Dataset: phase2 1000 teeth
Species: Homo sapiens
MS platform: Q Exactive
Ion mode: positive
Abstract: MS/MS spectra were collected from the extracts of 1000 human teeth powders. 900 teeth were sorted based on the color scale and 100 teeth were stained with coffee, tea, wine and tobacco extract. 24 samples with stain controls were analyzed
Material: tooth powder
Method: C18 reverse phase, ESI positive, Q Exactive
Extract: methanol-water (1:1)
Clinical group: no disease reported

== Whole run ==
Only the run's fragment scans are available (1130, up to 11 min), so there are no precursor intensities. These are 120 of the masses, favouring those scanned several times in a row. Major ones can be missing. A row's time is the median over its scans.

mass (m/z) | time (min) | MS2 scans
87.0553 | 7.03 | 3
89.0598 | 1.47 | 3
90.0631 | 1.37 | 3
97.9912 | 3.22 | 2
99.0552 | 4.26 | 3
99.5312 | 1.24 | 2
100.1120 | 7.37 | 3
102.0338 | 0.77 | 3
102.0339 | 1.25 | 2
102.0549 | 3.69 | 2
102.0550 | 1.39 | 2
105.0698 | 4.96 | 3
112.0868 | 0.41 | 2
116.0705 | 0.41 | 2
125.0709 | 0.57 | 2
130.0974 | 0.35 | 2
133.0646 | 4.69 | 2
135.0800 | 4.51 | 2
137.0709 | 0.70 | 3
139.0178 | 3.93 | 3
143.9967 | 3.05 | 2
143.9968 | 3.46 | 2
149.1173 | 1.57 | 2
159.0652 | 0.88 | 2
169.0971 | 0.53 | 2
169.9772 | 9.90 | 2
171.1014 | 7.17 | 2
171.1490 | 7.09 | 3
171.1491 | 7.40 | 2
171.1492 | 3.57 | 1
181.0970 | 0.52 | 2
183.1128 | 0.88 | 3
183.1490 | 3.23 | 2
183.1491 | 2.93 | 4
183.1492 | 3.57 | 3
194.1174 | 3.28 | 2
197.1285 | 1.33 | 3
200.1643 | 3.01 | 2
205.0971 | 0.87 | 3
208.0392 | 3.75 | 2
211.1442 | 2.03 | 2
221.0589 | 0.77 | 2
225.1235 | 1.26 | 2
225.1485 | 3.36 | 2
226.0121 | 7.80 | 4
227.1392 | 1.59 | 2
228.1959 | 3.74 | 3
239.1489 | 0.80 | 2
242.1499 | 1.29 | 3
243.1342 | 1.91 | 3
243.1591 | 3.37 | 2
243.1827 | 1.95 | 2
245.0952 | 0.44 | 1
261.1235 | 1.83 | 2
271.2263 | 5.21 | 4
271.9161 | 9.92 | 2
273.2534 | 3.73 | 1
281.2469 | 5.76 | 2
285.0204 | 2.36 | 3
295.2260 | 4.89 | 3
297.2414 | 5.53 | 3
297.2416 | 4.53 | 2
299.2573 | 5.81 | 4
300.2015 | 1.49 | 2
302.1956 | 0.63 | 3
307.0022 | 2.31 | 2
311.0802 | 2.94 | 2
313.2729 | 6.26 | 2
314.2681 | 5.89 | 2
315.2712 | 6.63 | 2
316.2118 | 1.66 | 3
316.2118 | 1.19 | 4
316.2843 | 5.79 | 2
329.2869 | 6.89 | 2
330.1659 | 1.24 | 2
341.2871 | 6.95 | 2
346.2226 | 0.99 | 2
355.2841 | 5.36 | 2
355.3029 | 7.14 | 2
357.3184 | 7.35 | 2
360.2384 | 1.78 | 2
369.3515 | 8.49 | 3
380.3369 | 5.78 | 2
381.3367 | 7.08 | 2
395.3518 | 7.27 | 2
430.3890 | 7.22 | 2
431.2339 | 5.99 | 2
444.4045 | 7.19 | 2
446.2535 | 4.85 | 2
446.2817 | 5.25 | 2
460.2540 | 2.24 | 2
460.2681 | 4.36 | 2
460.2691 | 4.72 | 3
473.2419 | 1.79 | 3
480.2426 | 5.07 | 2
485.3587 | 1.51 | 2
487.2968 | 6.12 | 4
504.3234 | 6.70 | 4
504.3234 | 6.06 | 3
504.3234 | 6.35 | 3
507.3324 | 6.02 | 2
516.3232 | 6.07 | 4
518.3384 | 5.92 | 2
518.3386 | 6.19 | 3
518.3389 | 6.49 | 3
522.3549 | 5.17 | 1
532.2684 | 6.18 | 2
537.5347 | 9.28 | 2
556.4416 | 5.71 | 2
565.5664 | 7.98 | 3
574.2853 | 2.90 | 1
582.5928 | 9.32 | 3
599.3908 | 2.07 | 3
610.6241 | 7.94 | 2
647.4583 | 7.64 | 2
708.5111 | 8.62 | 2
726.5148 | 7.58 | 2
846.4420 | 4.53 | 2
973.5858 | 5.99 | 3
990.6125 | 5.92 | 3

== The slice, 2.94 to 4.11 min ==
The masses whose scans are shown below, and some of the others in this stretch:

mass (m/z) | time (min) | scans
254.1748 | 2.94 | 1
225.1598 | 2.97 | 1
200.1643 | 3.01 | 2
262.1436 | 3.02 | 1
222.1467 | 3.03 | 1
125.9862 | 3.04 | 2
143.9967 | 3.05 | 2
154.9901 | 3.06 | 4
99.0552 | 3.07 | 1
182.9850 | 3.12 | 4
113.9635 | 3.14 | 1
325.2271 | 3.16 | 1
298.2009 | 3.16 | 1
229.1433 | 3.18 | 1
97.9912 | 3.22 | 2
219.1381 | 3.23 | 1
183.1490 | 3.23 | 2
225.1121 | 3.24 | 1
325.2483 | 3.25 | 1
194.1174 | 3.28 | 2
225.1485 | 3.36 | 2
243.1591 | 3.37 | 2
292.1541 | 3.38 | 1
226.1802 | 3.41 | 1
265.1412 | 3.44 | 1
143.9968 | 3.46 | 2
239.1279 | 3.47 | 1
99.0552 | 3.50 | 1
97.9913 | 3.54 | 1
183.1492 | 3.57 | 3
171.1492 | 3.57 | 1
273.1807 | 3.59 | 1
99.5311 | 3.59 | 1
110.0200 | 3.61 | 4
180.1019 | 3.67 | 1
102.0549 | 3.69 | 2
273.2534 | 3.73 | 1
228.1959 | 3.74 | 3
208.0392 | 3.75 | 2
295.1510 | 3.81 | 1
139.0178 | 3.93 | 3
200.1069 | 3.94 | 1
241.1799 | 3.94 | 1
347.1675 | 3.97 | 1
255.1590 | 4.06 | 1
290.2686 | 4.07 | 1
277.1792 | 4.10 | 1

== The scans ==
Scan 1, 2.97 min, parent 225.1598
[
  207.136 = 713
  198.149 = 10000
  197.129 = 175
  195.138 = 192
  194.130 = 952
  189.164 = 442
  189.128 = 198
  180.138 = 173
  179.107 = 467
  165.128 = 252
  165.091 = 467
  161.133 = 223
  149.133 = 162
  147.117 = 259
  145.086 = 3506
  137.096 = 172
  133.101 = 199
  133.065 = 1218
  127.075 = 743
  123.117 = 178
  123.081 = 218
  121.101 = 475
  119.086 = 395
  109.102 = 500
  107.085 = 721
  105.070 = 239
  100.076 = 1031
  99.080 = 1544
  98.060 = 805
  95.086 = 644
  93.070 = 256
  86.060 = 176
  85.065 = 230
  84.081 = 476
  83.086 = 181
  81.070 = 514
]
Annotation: Best ion formula, uncertain: C12H21N2O2+. This scan alone may not settle the call. Confidence 0.85.
Annotated peaks:
81.070 = C6H9+
84.081 = C5H10N+
95.086 = C7H11+
98.060 = C5H8NO+
99.080 = C6H11O+
100.076 = C5H10NO+
107.085 = C8H11+
109.102 = C8H13+
121.101 = C9H13+
127.075 = C7H11O2+
133.065 = C9H9O+
165.091 = C10H13O2+
179.107 = C11H15O2+
198.149 = C11H20NO2+

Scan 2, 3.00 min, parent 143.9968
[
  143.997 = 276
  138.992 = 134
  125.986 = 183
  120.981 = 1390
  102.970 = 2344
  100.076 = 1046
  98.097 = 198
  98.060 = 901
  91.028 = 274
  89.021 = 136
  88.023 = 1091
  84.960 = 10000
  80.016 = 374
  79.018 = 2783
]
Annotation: Reads as calcium adduct ion (CaC3H6NO3+). Confidence 0.58.

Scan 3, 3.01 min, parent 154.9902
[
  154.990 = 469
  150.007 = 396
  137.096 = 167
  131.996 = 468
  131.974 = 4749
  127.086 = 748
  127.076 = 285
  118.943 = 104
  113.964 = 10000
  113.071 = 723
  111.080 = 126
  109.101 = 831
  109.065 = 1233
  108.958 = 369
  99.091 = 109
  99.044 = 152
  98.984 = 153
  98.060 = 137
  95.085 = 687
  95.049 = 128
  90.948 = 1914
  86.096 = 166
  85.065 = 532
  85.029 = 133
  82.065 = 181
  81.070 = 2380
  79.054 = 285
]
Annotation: Reads as iron adduct ion (FeC4H7N2O+). Confidence 0.92.

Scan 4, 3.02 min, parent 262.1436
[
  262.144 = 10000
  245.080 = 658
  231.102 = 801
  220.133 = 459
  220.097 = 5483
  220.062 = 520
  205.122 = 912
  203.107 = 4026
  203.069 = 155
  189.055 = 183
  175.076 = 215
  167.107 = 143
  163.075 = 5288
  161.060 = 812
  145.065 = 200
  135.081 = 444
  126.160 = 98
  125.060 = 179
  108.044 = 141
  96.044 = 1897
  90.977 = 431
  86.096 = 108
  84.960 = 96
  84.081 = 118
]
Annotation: Likely formula C15H19NO3 ([M+H]+, ion C15H20NO3+). Confidence 0.73.
Annotated peaks:
96.044 = C5H6NO+
135.081 = C9H11O+
161.060 = C10H9O2+
163.075 = C10H11O2+
203.107 = C13H15O2+
205.122 = C13H17O2+
220.097 = C12H14NO3+
220.133 = C13H18NO2+
231.102 = C14H15O3+
262.144 = precursor

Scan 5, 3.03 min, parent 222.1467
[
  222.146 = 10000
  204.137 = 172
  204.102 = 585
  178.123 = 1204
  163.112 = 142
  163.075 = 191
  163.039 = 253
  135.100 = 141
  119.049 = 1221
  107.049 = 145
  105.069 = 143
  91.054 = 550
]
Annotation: Best ion formula, uncertain: C11H21NNaO2+.

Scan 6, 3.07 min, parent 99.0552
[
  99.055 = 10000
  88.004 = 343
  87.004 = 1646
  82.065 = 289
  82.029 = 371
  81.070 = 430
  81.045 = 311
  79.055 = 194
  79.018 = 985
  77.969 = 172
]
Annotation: Likely formula C4H6N2O ([M+H]+, ion C4H7N2O+).

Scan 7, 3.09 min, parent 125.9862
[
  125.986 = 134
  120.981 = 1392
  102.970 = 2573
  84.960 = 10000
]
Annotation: Reads as calcium adduct ion (CaC3H4NO2+). Confidence 0.65.

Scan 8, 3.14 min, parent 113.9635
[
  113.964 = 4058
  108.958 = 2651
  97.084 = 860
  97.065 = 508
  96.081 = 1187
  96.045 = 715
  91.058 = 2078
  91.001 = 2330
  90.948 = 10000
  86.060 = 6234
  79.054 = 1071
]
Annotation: Formula: undetermined. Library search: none.

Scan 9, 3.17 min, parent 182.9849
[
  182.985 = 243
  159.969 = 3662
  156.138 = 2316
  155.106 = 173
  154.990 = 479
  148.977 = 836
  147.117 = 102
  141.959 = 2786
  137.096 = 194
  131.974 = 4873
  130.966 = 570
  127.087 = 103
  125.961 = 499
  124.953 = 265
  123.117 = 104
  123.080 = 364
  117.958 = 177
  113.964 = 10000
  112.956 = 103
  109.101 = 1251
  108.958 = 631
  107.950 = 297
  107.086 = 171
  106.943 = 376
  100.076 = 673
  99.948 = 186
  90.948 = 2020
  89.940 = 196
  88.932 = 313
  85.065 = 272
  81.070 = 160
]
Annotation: Reads as inorganic or metal-containing ion. Confidence 0.80.

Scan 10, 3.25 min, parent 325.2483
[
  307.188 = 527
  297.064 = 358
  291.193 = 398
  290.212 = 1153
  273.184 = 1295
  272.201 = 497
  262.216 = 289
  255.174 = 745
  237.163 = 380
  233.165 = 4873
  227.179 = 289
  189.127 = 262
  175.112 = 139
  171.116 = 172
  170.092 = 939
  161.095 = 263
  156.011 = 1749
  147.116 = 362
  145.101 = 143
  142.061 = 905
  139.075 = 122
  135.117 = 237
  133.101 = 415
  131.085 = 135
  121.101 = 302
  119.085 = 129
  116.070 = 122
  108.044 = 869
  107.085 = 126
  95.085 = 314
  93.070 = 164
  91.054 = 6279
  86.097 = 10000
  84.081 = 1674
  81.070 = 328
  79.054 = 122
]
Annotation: Mass differences fit H2O + NH3 to 290.212. Fragments with one fitting formula: 108.044 C6H6NO+, 91.054 C7H7+, 86.097 C5H12N+, 84.081 C5H10N+. Commonly read as 91.054 (benzyl or tropylium), 86.097 (leucine or isoleucine immonium), 84.081 (lysine or pipecolate immonium), though other structures fit. Candidate ion formulas, none certain: C18H33N2O3+, score 0.24. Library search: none.

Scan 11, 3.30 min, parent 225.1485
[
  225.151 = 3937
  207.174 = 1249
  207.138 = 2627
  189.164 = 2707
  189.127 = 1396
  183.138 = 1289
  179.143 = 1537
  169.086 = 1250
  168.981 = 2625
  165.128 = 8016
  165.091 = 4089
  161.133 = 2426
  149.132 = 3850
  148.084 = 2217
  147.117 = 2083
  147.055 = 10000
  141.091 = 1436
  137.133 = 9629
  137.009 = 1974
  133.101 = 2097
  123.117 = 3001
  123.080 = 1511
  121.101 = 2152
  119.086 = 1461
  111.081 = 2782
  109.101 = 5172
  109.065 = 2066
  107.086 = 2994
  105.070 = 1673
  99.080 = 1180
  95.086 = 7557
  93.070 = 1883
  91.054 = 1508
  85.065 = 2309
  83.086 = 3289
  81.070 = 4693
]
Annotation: The ion is C13H21O3+. Confidence 1.00.
Annotated peaks:
81.070 = C6H9+
83.086 = C6H11+
85.065 = C5H9O+
91.054 = C7H7+
93.070 = C7H9+
95.086 = C7H11+
99.080 = C6H11O+
105.070 = C8H9+
107.086 = C8H11+
109.065 = C7H9O+
109.101 = C8H13+
111.081 = C7H11O+
119.086 = C9H11+
121.101 = C9H13+
123.080 = C8H11O+
123.117 = C9H15+
133.101 = C10H13+
137.133 = C10H17+
141.091 = C8H13O2+
147.117 = C11H15+
149.132 = C11H17+
161.133 = C12H17+
165.091 = C10H13O2+
165.128 = C11H17O+
169.086 = C9H13O3+
179.143 = C12H19O+
183.138 = C11H19O2+
189.127 = C13H17O+
207.138 = C13H19O2+

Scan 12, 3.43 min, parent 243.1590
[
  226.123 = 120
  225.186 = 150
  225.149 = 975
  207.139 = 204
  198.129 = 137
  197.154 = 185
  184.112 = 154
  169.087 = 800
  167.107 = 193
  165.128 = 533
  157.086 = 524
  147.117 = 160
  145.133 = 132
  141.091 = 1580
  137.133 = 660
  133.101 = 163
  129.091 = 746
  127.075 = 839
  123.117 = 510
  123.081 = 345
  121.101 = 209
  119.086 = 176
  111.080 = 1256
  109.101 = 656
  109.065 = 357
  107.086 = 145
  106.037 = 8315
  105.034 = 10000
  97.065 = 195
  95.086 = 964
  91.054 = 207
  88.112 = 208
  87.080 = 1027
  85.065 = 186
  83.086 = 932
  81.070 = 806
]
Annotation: Likely formula C13H22O4 ([M+H]+, ion C13H23O4+). Confidence 0.76.
Annotated peaks:
81.070 = C6H9+
83.086 = C6H11+
87.080 = C5H11O+
95.086 = C7H11+
105.034 = C7H5O+
109.101 = C8H13+
111.080 = C7H11O+
123.117 = C9H15+
127.075 = C7H11O2+
129.091 = C7H13O2+
137.133 = C10H17+
141.091 = C8H13O2+
157.086 = C8H13O3+
165.128 = C11H17O+
169.087 = C9H13O3+
225.149 = C13H21O3+

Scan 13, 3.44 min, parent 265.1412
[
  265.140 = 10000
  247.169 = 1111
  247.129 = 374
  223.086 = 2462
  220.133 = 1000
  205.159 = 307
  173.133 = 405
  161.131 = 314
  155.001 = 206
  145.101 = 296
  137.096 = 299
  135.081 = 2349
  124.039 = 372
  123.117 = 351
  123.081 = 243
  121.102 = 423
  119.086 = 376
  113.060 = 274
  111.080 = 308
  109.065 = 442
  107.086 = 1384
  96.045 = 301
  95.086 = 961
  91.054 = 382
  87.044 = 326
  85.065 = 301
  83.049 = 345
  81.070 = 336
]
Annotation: Elutes with scan 12, and together they fit one molecule, C13H22O4, as [M+H]+ there and [M+Na]+ here. The ion is then C13H22NaO4+.
Annotated peaks:
81.070 = C6H9+
83.049 = C5H7O+
85.065 = C5H9O+
87.044 = C4H7O2+
91.054 = C7H7+
95.086 = C7H11+
107.086 = C8H11+
109.065 = C7H9O+
111.080 = C7H11O+
113.060 = C6H9O2+
119.086 = C9H11+
121.102 = C9H13+
123.081 = C8H11O+
123.117 = C9H15+
135.081 = C9H11O+
137.096 = C9H13O+
145.101 = C11H13+
173.133 = C13H17+
265.140 = precursor

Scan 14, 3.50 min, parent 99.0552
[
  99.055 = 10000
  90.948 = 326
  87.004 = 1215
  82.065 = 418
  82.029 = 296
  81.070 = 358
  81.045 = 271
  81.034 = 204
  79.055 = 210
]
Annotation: Likely formula C4H6N2O ([M+H]+, ion C4H7N2O+).

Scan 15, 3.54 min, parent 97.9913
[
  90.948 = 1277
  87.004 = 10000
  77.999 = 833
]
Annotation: Reads as magnesium adduct ion (MgC2H4NS+). This scan alone may not settle the call. Confidence 0.89.

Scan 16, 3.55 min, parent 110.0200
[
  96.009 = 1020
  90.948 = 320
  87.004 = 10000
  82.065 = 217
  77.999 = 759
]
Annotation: Reads as inorganic or metal-containing ion. Confidence 0.92.

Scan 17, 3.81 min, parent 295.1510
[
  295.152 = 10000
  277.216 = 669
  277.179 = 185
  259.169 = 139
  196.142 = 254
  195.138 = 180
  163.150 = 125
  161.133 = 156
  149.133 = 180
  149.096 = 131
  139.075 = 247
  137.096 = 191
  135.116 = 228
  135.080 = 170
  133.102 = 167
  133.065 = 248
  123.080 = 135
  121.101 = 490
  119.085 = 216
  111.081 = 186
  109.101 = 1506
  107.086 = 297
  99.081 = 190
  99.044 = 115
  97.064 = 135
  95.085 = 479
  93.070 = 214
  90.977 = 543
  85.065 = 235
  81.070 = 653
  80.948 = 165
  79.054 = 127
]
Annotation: The ion is C14H24NaO5+. This ion alone may not settle the call. Confidence 0.96.
Annotated peaks:
79.054 = C6H7+
81.070 = C6H9+
85.065 = C5H9O+
93.070 = C7H9+
95.085 = C7H11+
97.064 = C6H9O+
99.044 = C5H7O2+
99.081 = C6H11O+
107.086 = C8H11+
109.101 = C8H13+
111.081 = C7H11O+
119.085 = C9H11+
121.101 = C9H13+
123.080 = C8H11O+
133.065 = C9H9O+
135.080 = C9H11O+
135.116 = C10H15+
137.096 = C9H13O+
139.075 = C8H11O2+
149.096 = C10H13O+
149.133 = C11H17+
195.138 = C12H19O2+
295.152 = precursor

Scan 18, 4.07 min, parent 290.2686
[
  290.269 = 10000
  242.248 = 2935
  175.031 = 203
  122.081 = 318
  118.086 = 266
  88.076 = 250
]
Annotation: The ion is C16H36NO3+. Confidence 0.92.
Candidates, with the chance of each:
N,N-bis(2-hydroxyethyl)dodecan-1-amine oxide, CCCCCCCCCCCC[N+]([O-])(CCO)CCO as [M+H]+: 0.14
dodecyl-hydroxy-bis(2-hydroxyethyl)azanium, CCCCCCCCCCCC[N+](O)(CCO)CCO as [M]+: 0.04
16-hydroxypalmitic acid, O=C(O)CCCCCCCCCCCCCCCO as [M+NH4]+: 0.03
none of these: 0.79
Annotated peaks:
88.076 = C4H10NO+
118.086 = C5H12NO2+
122.081 = C4H12NO3+
242.248 = C15H32NO+
290.269 = precursor

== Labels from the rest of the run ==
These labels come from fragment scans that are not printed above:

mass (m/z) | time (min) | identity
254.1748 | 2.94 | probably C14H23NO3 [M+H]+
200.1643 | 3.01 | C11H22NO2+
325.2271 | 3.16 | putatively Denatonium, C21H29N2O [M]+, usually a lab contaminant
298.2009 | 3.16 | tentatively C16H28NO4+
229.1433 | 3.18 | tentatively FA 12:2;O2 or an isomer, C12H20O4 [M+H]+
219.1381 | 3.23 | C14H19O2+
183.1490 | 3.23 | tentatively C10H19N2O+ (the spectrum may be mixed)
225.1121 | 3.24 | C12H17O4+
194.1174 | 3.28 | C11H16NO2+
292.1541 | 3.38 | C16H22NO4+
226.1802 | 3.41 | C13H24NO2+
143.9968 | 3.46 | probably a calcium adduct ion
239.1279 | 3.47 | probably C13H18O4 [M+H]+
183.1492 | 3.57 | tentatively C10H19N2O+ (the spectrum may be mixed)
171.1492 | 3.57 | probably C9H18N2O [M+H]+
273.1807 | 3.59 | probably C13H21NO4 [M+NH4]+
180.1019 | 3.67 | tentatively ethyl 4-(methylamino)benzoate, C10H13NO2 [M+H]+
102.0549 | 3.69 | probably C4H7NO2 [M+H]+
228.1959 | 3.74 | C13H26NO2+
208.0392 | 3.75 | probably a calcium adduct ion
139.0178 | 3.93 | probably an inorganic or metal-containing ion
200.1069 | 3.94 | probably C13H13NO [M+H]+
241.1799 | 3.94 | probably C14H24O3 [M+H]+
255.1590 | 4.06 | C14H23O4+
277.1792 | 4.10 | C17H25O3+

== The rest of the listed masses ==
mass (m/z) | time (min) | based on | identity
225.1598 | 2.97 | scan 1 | tentatively C12H21N2O2+
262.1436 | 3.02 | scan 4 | probably C15H19NO3 [M+H]+
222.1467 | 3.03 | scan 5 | tentatively C11H21NNaO2+
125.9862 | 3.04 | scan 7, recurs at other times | probably a calcium adduct ion (perhaps background, or a peak's tail)
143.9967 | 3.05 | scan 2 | probably a calcium adduct ion
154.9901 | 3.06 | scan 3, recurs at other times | probably an iron adduct ion (perhaps background, or a peak's tail)
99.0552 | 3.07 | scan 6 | probably C4H6N2O [M+H]+
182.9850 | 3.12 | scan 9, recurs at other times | probably an inorganic or metal-containing ion (perhaps background, or a peak's tail)
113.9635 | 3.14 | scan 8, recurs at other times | unassigned (perhaps background, or a peak's tail)
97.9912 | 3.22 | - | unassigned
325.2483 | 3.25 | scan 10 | unassigned
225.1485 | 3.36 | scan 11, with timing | probably [M+H-H2O]+ of the molecule that gives 243.1591 (C13H22O4)
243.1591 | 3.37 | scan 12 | probably C13H22O4 [M+H]+
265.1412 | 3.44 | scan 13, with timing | probably [M+Na]+ of the molecule that gives 243.1591 (C13H22O4)
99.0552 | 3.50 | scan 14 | probably C4H6N2O [M+H]+
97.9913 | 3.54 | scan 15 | probably a magnesium adduct ion
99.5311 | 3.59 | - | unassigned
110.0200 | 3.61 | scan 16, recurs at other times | probably an inorganic or metal-containing ion (perhaps background, or a peak's tail)
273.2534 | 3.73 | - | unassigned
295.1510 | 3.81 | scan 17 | probably C14H24NaO5+
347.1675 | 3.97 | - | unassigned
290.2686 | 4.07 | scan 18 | C16H36NO3+

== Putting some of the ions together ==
- At 3.37 min, 3 masses probably come from one molecule, C13H22O4: 243.1591 [M+H]+, 265.1412 [M+Na]+ and 225.1485 [M+H-H2O]+.